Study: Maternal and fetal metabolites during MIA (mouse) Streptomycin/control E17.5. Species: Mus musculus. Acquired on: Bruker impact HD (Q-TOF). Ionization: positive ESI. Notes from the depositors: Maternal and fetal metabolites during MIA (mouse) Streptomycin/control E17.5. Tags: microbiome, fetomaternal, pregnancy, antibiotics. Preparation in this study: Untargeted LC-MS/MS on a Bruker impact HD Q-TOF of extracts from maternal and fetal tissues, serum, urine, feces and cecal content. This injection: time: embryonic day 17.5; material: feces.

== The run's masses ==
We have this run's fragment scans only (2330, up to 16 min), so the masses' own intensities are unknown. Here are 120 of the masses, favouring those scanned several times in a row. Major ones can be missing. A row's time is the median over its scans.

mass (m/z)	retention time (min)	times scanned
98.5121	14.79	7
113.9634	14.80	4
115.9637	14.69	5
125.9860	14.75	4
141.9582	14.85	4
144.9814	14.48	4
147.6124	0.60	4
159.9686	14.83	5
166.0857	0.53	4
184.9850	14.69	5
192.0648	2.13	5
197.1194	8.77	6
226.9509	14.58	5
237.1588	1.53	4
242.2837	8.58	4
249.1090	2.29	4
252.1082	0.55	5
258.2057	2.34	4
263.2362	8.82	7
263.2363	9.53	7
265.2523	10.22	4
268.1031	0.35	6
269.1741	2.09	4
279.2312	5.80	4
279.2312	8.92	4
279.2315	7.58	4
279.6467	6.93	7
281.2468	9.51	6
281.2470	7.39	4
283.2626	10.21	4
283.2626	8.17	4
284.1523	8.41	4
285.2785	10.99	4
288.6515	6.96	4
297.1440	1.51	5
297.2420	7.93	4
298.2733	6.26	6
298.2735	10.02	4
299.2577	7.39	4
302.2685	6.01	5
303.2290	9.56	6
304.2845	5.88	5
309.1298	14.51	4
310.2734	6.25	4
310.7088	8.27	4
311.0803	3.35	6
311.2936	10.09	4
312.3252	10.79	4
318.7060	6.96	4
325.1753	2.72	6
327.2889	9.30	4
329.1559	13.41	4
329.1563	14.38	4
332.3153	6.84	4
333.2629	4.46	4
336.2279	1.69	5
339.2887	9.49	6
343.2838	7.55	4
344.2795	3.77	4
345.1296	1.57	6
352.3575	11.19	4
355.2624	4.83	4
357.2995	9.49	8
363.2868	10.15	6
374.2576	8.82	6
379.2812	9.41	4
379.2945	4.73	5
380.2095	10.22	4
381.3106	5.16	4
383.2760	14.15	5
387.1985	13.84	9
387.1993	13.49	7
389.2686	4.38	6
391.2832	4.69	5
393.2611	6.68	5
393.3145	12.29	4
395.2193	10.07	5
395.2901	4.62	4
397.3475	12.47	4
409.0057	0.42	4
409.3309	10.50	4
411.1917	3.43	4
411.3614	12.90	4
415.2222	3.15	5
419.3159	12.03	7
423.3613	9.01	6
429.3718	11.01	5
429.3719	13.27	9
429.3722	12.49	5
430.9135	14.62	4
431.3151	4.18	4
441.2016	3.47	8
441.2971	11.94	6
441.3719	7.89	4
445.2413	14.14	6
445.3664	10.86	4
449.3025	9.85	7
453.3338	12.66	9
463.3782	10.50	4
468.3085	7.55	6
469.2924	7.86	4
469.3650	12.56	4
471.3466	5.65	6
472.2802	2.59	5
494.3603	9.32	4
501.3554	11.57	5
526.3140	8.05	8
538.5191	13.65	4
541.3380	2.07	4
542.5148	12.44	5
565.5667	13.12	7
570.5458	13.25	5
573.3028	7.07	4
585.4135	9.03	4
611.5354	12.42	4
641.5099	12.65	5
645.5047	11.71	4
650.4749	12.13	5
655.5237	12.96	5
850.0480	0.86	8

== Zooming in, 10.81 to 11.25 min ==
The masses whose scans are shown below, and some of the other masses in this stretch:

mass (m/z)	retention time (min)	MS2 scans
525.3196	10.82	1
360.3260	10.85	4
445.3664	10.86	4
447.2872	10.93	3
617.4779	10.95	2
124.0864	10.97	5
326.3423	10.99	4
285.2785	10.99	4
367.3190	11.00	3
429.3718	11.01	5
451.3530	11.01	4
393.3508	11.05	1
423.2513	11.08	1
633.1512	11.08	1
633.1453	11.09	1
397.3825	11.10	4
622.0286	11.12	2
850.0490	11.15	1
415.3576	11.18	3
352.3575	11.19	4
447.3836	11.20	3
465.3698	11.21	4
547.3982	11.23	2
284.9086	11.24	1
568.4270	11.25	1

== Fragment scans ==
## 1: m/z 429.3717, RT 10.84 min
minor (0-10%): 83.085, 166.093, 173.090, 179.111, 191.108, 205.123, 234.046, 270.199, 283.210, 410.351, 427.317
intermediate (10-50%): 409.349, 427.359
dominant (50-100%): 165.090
Best ion formula, uncertain: C29H49O2+. Confidence 0.60.
Peaks:
  165.090: C10H13O2+

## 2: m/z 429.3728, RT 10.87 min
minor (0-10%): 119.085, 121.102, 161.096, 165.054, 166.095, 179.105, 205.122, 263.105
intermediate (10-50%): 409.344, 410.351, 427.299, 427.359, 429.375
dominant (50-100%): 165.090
Composition C29H49O2+; not identified further. Confidence 0.95.
Peaks:
  429.375: C29H49O2+ precursor
  410.351: C29H46O+•
  205.122: C13H17O2+
  165.090: C10H13O2+
  161.096: C11H13O+
  119.085: C9H11+

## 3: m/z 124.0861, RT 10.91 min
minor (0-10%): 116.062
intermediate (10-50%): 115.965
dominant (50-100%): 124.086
Composition C6H10N3+; not identified further. A better scan would help confirm this.

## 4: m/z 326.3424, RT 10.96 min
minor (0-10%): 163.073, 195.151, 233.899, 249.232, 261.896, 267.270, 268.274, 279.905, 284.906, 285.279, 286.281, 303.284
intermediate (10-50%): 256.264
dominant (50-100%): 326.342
Best ion formula, uncertain: C21H44NO+. A better scan would help confirm this.

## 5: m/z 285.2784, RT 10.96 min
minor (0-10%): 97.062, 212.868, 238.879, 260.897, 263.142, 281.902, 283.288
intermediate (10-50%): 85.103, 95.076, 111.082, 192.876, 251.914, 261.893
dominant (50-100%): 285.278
Best ion formula, uncertain: C18H37O2+.

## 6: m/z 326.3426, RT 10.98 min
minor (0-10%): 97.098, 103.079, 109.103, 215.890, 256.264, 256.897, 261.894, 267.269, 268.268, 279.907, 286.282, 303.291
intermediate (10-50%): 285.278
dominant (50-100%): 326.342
Composition C21H44NO+; not identified further. A better scan would help confirm this.

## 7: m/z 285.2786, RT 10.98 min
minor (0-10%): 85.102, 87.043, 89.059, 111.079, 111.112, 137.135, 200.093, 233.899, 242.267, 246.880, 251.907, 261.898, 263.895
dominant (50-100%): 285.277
Best ion formula, uncertain: C18H37O2+.

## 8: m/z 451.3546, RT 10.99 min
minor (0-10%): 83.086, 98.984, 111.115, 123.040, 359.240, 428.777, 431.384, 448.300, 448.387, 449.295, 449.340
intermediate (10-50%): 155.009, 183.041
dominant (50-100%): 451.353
Composition C29H48NaO2+; not identified further. Another ion of the same compound would help confirm this.

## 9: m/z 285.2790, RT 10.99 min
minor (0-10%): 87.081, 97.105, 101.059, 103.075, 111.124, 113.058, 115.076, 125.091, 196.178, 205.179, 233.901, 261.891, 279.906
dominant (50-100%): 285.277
Composition C18H37O2+; not identified further. A better scan would help confirm this.

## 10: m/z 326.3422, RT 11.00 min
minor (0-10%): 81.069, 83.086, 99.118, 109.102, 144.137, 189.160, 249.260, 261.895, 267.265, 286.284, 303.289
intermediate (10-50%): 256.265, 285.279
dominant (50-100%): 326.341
Composition C21H44NO+; not identified further. A better scan would help confirm this.

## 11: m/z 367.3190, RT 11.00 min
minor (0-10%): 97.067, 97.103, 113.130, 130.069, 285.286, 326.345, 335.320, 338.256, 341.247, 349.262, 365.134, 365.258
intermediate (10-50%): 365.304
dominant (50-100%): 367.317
Best ion formula, uncertain: C21H44NaO3+. A better scan would help confirm this.

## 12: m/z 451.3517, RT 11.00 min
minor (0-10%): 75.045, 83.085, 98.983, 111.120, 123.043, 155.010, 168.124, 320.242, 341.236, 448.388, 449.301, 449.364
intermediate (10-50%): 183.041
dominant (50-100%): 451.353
Composition C29H48NaO2+; not identified further. Another ion of the same compound would help confirm this. Confidence 0.92.
Peaks:
  451.353: C29H48NaO2+ precursor
  183.041: C10H8NaO2+
  123.043: C7H7O2+
  83.085: C6H11+

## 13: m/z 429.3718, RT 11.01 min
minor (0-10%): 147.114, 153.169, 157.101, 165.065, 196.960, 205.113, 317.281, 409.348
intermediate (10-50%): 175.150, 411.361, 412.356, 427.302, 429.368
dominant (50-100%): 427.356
Composition C29H49O2+; not identified further.

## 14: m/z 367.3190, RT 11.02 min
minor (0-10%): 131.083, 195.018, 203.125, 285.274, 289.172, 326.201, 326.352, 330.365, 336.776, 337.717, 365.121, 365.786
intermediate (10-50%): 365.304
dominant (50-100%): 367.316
Best ion formula, uncertain: C21H44NaO3+. A better scan would help confirm this.

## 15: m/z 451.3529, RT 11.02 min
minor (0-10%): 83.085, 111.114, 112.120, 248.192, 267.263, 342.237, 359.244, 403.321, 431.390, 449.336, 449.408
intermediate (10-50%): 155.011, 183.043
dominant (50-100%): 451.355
Composition C29H48NaO2+; not identified further. Another ion of the same compound would help confirm this.

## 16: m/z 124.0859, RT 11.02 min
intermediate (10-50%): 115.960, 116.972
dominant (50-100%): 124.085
Reads as inorganic or metal-containing ion. A better scan would help confirm this. Confidence 0.69.

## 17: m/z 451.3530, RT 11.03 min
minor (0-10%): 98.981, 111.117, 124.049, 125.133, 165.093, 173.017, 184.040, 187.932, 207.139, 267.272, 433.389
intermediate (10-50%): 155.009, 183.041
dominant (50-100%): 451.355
Composition C29H48NaO2+; not identified further. Another ion of the same compound would help confirm this. Confidence 0.92.
Peaks:
  451.355: C29H48NaO2+ precursor
  183.041: C10H8NaO2+
  125.133: C9H17+
  111.117: C8H15+

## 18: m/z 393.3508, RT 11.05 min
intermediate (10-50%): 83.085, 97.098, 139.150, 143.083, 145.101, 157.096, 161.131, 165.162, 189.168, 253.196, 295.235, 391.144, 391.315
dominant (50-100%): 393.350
Best ion formula, uncertain: C29H45+. Much of the strong signal is not assigned to this ion.

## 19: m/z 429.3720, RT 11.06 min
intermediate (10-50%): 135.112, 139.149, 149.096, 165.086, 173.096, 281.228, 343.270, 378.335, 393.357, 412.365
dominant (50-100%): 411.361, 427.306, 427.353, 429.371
Best ion formula, uncertain: C29H49O2+.

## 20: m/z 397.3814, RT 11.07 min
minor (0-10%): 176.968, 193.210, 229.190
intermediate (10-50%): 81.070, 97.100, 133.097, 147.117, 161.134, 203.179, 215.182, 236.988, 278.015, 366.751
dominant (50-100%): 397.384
Small ions: 147.117 C11H15+, 133.097 C5H13N2O2+, 97.100 C7H13+, 81.070 C6H9+.

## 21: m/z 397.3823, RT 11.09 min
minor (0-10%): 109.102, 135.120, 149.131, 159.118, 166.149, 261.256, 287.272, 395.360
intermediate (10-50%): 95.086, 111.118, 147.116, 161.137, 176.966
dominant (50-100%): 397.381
Composition C29H49+; not identified further.

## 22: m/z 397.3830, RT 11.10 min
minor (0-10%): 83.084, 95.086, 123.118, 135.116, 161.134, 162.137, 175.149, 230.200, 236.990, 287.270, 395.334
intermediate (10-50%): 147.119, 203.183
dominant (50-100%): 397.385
Small ions: 135.116 C10H15+.

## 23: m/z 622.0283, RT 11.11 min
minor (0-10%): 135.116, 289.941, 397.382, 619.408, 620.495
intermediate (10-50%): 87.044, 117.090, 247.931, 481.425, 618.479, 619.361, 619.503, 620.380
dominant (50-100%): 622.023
Small ions: 135.116 C10H15+, 87.044 C4H7O2+.

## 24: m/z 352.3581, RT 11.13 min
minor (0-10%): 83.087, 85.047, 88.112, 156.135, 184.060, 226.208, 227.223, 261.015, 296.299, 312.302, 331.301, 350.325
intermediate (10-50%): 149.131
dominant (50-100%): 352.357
Small ions: 88.112 C5H14N+.

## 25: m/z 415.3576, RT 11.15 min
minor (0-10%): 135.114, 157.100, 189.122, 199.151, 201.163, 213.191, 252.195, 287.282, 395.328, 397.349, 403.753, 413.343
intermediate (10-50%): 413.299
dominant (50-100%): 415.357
Best ion formula, uncertain: C28H47O2+. A better scan would help confirm this.

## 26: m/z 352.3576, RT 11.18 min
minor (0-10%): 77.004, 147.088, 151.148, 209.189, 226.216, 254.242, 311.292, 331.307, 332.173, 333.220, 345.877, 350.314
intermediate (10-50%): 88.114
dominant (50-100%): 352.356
Small ions: 151.148 C11H19+.

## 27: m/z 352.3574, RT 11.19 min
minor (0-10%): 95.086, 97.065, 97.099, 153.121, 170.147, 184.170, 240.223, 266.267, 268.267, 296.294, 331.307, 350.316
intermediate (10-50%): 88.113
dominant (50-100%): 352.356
Mass differences fit C4H8 to 296.294. Small ions: 97.065 C6H9O+.

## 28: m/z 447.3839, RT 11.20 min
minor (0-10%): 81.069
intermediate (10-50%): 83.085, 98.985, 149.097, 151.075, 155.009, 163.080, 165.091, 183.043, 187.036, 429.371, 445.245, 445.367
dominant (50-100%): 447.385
C29H51O3+; most likely C29H50O3 as [M+H]+. No structure assigned.

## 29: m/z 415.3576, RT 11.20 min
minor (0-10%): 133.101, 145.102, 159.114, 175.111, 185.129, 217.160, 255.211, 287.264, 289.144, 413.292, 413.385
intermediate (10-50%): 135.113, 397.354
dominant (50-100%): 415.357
Best ion formula, uncertain: C28H47O2+. A better scan would help confirm this.

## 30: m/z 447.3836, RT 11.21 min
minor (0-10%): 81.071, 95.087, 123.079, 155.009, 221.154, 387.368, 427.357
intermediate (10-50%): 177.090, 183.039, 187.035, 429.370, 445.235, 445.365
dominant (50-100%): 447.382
Best ion formula, uncertain: C29H51O3+.

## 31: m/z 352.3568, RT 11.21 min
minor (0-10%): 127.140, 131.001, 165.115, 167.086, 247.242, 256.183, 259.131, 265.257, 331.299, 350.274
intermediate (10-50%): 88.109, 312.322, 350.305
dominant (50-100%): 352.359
Unknown.

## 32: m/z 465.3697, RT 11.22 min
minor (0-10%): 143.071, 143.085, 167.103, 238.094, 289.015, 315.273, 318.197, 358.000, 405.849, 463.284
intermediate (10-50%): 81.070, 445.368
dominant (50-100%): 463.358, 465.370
Small ions: 143.085 C11H11+, 81.070 C6H9+.

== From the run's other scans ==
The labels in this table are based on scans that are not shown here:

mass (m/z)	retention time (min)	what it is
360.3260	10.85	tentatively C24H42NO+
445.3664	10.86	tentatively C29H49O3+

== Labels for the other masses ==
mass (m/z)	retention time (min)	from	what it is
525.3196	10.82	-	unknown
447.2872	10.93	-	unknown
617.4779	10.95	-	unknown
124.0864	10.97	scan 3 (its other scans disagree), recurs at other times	probably C6H10N3+ (perhaps background, or a peak's tail)
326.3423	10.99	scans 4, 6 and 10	tentatively C21H44NO+
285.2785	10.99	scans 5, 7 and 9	tentatively C18H37O2+
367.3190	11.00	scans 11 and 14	tentatively C21H44NaO3+
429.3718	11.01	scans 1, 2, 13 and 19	tentatively C29H49O2+
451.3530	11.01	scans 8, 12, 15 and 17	probably C29H48NaO2+
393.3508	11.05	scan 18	tentatively C29H45+ (the spectrum may be mixed)
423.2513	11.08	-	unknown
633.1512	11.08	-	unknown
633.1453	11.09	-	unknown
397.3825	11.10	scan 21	probably C29H49+
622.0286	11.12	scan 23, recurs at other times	unknown (perhaps background, or a peak's tail)
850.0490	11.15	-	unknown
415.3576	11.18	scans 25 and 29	tentatively C28H47O2+
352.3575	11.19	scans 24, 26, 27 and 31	unknown
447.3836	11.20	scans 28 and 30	probably C29H50O3 [M+H]+
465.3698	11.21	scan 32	unknown
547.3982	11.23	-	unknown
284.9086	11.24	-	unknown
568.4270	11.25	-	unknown